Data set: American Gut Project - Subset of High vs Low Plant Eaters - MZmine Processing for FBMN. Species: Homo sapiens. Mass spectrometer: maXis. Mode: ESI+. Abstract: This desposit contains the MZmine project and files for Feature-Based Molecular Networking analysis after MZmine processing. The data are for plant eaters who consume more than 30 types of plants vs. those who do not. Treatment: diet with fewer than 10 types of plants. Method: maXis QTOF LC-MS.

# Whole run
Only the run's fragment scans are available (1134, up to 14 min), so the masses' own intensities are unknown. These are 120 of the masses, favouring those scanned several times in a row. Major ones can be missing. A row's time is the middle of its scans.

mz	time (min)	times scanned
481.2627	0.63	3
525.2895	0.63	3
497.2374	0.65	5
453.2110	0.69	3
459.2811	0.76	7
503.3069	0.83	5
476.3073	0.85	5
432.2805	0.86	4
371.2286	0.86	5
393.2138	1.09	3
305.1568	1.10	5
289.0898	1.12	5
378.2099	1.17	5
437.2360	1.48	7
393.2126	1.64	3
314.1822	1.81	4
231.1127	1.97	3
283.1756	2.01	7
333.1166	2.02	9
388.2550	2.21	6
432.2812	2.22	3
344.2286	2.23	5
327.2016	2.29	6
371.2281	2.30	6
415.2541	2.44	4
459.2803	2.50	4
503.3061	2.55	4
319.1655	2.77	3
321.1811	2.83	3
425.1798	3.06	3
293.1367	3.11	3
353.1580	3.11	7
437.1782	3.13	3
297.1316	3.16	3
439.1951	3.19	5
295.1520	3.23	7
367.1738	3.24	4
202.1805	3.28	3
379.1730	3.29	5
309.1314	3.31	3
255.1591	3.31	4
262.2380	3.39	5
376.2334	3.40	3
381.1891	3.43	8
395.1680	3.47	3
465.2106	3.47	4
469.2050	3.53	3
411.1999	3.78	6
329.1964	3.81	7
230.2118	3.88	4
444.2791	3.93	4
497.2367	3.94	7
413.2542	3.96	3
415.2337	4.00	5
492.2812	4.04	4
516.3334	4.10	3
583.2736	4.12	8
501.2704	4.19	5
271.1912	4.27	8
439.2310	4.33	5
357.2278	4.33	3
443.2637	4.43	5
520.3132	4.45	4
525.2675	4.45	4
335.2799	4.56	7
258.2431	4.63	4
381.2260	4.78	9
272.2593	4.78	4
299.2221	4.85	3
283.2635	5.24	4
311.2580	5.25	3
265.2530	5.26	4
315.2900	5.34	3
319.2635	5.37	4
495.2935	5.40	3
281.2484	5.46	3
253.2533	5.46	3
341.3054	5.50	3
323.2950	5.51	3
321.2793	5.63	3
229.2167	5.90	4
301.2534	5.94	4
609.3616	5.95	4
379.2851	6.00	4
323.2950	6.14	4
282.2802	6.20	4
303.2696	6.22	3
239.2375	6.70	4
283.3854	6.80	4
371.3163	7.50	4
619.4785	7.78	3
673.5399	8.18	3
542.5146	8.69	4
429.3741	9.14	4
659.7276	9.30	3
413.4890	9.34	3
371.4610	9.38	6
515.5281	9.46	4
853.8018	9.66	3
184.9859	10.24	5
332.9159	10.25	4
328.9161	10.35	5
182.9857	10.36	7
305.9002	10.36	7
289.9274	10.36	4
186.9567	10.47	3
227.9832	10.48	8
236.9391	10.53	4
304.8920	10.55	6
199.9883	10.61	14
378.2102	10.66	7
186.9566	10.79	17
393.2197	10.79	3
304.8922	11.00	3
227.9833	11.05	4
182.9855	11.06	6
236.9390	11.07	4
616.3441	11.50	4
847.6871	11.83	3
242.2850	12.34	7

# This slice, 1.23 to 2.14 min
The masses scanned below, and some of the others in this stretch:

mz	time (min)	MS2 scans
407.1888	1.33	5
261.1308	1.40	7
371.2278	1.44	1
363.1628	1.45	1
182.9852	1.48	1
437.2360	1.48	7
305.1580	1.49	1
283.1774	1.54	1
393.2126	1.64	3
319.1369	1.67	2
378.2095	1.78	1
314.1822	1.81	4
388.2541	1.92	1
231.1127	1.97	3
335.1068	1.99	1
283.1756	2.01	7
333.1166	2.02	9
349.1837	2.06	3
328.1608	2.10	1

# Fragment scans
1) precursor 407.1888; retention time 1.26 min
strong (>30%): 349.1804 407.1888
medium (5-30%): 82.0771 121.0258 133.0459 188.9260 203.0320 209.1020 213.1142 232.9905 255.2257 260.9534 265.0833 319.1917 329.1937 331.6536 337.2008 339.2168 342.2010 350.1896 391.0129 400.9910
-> Ion formula probably C20H25F2N4O3+.

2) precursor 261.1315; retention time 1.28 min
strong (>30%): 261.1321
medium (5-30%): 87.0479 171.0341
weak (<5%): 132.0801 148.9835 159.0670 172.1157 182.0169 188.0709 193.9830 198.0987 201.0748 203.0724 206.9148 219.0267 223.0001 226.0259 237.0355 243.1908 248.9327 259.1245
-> Ion formula C10H22NaO6+; adduct and structure open. This ion alone may not settle the call.

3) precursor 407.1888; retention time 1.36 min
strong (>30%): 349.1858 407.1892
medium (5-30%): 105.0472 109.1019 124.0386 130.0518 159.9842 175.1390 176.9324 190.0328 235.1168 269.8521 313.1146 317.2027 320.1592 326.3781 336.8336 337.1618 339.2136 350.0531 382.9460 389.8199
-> Small ions: 109.1019 C8H13+.

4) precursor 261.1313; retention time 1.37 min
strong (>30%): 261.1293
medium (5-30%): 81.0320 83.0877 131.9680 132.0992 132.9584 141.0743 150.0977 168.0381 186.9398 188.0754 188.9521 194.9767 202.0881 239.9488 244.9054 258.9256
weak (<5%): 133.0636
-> Ion formula C10H22NaO6+; adduct and structure open. This ion alone may not settle the call.

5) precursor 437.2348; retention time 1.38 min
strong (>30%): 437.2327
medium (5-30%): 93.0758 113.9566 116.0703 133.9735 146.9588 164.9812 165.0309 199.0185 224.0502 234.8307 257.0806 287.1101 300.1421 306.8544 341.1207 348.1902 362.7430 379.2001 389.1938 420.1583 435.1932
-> Ion formula probably C18H38NaO10+. This ion alone may not settle the call.

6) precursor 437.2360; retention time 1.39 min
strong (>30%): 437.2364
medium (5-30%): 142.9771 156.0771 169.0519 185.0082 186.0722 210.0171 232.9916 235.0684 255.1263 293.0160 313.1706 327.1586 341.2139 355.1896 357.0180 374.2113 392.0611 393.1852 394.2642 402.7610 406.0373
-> Ion formula probably C18H38NaO10+. This ion alone may not settle the call.

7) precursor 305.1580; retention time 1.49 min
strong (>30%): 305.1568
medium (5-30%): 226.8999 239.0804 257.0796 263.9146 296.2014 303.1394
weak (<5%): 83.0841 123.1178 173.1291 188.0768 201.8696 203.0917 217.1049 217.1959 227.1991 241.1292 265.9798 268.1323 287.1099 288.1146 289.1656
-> Ion formula probably C12H26NaO7+. This ion alone may not settle the call.

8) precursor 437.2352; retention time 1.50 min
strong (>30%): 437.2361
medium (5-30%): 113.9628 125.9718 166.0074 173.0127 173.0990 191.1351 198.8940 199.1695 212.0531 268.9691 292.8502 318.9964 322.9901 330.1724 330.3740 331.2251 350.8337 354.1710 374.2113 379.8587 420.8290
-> Ion formula probably C18H38NaO10+. This ion alone may not settle the call.

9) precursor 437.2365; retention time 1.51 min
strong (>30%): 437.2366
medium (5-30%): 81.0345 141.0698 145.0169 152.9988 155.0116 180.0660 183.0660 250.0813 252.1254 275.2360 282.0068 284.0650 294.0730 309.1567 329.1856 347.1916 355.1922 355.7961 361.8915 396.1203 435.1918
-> Ion formula probably C18H38NaO10+. This ion alone may not settle the call.

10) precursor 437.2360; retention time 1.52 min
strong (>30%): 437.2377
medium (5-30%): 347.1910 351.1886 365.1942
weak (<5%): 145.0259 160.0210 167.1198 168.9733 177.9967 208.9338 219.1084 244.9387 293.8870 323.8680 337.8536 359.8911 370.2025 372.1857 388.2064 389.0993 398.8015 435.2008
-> Ion formula probably C18H38NaO10+. This ion alone may not settle the call.

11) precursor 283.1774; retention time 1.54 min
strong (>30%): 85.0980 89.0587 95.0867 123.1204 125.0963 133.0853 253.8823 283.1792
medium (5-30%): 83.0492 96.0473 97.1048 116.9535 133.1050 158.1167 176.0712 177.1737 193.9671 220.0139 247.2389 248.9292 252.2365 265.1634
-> Small ions: 125.0963 C8H13O+, 89.0587 C4H9O2+, 83.0492 C5H7O+.

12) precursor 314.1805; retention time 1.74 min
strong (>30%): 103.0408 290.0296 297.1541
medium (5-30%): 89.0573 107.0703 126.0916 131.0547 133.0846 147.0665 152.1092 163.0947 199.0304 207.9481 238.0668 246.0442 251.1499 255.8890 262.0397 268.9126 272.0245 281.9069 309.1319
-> Losses from the precursor: NH3 to 297.1541. Small ions: 126.0916 C7H12NO+, 107.0703 C4H11O3+.

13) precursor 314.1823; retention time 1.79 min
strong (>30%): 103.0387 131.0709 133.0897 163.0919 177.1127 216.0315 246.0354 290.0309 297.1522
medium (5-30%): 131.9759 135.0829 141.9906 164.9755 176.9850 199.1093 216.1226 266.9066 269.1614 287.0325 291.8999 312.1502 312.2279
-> Losses from the precursor: CH3NO to 269.1614. Small ions: 103.0387 C4H7O3+.

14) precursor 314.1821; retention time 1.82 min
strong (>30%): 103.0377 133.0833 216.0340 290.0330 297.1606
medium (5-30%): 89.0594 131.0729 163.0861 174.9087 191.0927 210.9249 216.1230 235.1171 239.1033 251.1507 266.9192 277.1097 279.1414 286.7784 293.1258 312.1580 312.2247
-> Small ions: 89.0594 C4H9O2+.

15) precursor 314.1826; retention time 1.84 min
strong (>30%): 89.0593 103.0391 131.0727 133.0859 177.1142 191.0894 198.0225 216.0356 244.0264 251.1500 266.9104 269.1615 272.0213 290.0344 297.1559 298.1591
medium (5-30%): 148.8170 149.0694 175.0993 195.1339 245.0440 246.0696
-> Losses from the precursor: NH3 to 297.1559, CH3NO to 269.1615. Small ions: 133.0859 C6H13O3+, 103.0391 C4H7O3+, 89.0593 C4H9O2+.

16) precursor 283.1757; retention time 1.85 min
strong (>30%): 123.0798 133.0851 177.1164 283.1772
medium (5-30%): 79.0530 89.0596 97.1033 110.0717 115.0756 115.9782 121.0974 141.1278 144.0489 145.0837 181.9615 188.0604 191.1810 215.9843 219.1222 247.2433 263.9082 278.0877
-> Tentatively Hexaethylene glycol, OCCOCCOCCOCCOCCOCCO (C12H26O7, [M+H]+).

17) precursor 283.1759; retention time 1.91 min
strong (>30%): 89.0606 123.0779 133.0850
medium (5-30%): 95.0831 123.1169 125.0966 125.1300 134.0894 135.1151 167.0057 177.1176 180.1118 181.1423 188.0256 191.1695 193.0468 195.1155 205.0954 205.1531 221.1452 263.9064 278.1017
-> Ion formula C12H27O7+; adduct and structure open. A better scan would help confirm this. Some main peaks are unassigned, so the spectrum may be mixed.

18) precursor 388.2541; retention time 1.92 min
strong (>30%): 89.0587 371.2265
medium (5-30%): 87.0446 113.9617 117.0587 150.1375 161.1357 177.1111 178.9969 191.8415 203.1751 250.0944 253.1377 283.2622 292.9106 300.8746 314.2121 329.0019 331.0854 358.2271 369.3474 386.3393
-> Likely Octaethylene glycol, OCCOCCOCCOCCOCCOCCOCCOCCO (C16H34O9, [M+NH4]+). Some main peaks are unassigned, so the spectrum may be mixed.

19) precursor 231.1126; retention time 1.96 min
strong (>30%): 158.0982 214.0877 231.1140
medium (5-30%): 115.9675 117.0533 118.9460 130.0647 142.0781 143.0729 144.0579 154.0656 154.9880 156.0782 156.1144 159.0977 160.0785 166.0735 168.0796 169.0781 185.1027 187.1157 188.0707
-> Ion formula C13H15N2O2+; adduct and structure open. A better scan would help confirm this. Some main peaks are unassigned, so the spectrum may be mixed.

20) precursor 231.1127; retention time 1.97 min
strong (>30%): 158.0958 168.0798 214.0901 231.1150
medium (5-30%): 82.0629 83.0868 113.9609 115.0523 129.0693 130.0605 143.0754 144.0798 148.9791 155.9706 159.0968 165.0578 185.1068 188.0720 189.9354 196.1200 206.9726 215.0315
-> Tentatively Tetrahydroharman-3-carboxylic acid, CC1NC(C(=O)O)Cc2c1[nH]c1ccccc21 or a related isomer (C13H14N2O2, [M+H]+). A better scan would help confirm this. Estimated probability 0.57.
Candidates for C13H14N2O2 [M+H]+, with the chance of each:
- Tetrahydroharman-3-carboxylic acid, CC1NC(C(=O)O)Cc2c1[nH]c1ccccc21, p=0.39
- none of these, p=0.61
Peak assignments:
- 129.0693: C10H9+
- 144.0798: C10H10N+
- 158.0958: C11H12N+
- 165.0578: C12H7N+•
- 168.0798: C12H10N+
- 185.1068: C12H13N2+
- 231.1150: C13H15N2O2+ (precursor)

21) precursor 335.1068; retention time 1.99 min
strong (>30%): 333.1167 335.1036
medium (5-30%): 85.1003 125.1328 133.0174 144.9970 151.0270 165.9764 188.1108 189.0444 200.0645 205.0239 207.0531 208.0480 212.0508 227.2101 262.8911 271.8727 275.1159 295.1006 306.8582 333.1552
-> Small ions: 125.1328 C9H17+, 85.1003 C6H13+.

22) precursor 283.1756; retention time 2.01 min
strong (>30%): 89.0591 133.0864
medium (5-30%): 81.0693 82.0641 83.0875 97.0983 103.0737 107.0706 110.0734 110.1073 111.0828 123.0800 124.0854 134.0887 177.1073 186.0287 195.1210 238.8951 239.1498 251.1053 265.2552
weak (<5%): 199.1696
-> Likely Hexaethylene glycol, OCCOCCOCCOCCOCCOCCO (C12H26O7, [M+H]+). Estimated probability 0.74. Likely class: Organooxygen compounds.
Candidates for C12H26O7 [M+H]+, with the chance of each:
- Hexaethylene glycol, OCCOCCOCCOCCOCCOCCO, p=0.74
- none of these, p=0.26
Peak assignments:
- 81.0693: C6H9+
- 89.0591: C4H9O2+
- 107.0706: C4H11O3+
- 123.0800: C8H11O+
- 133.0864: C6H13O3+
- 239.1498: C10H23O6+

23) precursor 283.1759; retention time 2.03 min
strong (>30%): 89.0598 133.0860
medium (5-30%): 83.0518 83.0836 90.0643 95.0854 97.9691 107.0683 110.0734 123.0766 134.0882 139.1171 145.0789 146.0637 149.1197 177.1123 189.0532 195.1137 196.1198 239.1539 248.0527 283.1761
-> Tentatively Hexaethylene glycol, OCCOCCOCCOCCOCCOCCO (C12H26O7, [M+H]+). Estimated probability 0.58. Likely class: Organooxygen compounds.
Candidates for C12H26O7 [M+H]+, with the chance of each:
- Hexaethylene glycol, OCCOCCOCCOCCOCCOCCO, p=0.58
- none of these, p=0.42
Peak assignments:
- 89.0598: C4H9O2+
- 95.0854: C7H11+
- 133.0860: C6H13O3+
- 177.1123: C8H17O4+
- 283.1761: C12H27O7+ (precursor)

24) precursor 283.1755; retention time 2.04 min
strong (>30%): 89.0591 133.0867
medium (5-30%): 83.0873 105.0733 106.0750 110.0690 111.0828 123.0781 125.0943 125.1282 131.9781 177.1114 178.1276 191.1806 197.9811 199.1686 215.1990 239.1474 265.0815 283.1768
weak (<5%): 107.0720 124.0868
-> Tentatively Hexaethylene glycol, OCCOCCOCCOCCOCCOCCO (C12H26O7, [M+H]+). A better scan would help confirm this. Estimated probability 0.54.
Candidates for C12H26O7 [M+H]+, with the chance of each:
- Hexaethylene glycol, OCCOCCOCCOCCOCCOCCO, p=0.54
- CC(OCCOCCO)OC(C)OCCOCCO, p=0.04
- none of these, p=0.42
Peak assignments:
- 89.0591: C4H9O2+
- 177.1114: C8H17O4+
- 239.1474: C10H23O6+
- 283.1768: C12H27O7+ (precursor)

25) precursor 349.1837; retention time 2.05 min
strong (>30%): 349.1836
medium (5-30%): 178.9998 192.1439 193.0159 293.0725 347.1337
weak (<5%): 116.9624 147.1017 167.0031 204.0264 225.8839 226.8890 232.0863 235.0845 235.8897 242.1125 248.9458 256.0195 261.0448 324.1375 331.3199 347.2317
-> Ion formula probably C14H30NaO8+. This ion alone may not settle the call.

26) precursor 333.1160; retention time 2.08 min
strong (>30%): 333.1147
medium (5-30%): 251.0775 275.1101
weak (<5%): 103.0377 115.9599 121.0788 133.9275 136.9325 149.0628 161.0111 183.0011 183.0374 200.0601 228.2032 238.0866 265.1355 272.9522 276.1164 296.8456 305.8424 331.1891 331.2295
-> No annotation.

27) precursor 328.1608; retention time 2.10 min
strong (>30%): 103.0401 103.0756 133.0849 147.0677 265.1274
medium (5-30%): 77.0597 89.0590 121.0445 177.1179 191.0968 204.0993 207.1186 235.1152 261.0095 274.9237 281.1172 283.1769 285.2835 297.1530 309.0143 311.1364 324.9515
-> Small ions: 103.0756 C5H11O2+, 89.0590 C4H9O2+, 77.0597 C3H9O2+.

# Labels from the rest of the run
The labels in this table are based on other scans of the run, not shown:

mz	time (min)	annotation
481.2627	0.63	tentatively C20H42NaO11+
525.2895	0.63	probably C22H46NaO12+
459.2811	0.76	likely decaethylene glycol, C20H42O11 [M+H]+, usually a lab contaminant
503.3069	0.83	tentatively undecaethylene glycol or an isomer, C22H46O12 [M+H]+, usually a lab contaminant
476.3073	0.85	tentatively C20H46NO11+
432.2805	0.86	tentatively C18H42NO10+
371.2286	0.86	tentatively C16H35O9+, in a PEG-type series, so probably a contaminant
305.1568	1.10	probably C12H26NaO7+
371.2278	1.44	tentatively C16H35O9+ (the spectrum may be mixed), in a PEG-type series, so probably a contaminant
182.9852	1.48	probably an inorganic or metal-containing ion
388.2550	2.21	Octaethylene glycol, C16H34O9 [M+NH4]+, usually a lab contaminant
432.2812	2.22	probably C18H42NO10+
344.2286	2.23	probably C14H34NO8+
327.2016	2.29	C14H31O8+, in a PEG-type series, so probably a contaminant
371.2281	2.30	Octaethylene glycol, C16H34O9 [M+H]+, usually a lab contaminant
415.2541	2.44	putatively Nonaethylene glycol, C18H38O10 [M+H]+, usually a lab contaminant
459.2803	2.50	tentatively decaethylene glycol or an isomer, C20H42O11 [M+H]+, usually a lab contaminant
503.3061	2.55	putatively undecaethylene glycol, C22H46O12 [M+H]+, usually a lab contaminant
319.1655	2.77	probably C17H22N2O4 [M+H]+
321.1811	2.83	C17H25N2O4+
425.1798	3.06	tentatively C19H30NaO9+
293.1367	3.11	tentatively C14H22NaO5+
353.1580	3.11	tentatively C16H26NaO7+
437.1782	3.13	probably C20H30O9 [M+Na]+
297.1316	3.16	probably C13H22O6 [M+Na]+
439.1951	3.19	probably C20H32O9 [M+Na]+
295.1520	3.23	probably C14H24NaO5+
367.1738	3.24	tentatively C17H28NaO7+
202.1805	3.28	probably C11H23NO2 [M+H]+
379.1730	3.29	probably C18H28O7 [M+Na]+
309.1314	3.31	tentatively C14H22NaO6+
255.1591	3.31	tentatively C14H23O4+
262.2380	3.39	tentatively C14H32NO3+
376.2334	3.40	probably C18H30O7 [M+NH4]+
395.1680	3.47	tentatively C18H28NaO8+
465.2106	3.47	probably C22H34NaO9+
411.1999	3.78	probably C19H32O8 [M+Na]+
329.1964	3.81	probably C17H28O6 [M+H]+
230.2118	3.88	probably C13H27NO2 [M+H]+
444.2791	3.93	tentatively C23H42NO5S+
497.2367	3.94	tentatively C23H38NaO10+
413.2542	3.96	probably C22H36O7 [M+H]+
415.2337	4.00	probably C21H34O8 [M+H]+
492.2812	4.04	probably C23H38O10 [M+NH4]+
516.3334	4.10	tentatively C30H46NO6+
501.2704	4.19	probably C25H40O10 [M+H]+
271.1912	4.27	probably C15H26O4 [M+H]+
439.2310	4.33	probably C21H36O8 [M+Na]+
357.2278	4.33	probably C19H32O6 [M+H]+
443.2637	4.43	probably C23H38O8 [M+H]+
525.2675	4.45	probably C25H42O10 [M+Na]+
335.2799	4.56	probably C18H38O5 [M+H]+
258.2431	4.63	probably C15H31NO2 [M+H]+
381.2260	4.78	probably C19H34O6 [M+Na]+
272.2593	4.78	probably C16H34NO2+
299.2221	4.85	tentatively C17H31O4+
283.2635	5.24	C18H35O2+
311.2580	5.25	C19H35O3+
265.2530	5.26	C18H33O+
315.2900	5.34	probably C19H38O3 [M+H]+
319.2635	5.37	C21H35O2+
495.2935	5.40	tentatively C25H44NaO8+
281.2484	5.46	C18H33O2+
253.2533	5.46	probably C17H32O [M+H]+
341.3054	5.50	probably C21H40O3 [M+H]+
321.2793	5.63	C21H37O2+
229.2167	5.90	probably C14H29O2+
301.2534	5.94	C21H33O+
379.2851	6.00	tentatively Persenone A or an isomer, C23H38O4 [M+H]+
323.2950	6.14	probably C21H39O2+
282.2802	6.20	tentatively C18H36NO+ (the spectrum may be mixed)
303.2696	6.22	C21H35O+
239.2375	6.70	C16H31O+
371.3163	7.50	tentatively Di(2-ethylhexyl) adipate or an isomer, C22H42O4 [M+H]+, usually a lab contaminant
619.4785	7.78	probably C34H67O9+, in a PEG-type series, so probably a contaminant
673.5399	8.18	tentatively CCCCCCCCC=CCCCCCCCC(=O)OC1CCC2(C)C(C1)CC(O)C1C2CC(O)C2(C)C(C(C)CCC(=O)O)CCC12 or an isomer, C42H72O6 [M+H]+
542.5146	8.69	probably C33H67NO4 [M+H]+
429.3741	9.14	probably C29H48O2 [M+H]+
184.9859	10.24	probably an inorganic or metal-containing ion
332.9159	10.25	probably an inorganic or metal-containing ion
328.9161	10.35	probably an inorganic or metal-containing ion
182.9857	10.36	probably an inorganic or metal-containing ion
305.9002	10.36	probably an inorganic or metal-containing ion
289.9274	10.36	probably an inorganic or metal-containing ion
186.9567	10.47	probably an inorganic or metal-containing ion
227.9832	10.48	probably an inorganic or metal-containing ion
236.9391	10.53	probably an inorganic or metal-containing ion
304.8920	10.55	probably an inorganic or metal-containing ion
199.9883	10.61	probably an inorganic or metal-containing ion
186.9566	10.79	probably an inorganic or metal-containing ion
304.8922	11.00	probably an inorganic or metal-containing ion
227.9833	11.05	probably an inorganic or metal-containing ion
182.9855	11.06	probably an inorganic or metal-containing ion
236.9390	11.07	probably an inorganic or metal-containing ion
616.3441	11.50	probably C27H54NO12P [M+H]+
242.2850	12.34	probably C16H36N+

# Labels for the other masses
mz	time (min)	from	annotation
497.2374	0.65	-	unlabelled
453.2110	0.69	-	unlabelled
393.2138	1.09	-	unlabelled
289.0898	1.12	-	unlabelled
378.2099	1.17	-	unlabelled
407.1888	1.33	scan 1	tentatively C20H25F2N4O3+
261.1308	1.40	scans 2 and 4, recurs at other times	probably C10H22NaO6+ (perhaps background, or a peak's tail)
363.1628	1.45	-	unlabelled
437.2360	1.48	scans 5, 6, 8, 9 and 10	tentatively C18H38NaO10+
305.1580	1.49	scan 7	tentatively C12H26NaO7+
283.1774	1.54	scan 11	unlabelled
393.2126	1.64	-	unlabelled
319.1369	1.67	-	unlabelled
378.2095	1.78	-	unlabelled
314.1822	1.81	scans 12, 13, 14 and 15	unlabelled
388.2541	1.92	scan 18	likely Octaethylene glycol, C16H34O9 [M+NH4]+ (the spectrum may be mixed), usually a lab contaminant
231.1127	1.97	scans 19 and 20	tentatively Tetrahydroharman-3-carboxylic acid or an isomer, C13H14N2O2 [M+H]+
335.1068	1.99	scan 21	unlabelled
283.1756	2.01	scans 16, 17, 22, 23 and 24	likely Hexaethylene glycol, C12H26O7 [M+H]+, usually a lab contaminant
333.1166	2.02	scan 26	unlabelled
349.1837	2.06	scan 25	tentatively C14H30NaO8+
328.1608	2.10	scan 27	unlabelled
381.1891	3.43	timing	probably [M+Na]+ of the molecule that gives 376.2334 (C18H30O7)
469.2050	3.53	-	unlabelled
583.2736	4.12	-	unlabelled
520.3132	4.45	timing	probably [M+NH4]+ of the molecule that gives 525.2675 (C25H42O10)
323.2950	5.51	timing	probably [M+H-H2O]+ of the molecule that gives 341.3054 (C21H40O3)
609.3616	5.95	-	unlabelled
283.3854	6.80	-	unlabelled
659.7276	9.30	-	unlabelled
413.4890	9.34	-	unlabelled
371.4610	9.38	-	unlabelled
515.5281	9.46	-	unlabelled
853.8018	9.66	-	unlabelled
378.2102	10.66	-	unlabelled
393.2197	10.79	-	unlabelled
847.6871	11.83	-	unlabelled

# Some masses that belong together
- At 3.40 min, 2 masses probably come from one molecule, C18H30O7: 376.2334 [M+NH4]+ and 381.1891 [M+Na]+.
- At 4.45 min, 2 masses probably come from one molecule, C25H42O10: 525.2675 [M+Na]+ and 520.3132 [M+NH4]+.
- At 5.50 min, 2 masses probably come from one molecule, C21H40O3: 341.3054 [M+H]+ and 323.2950 [M+H-H2O]+.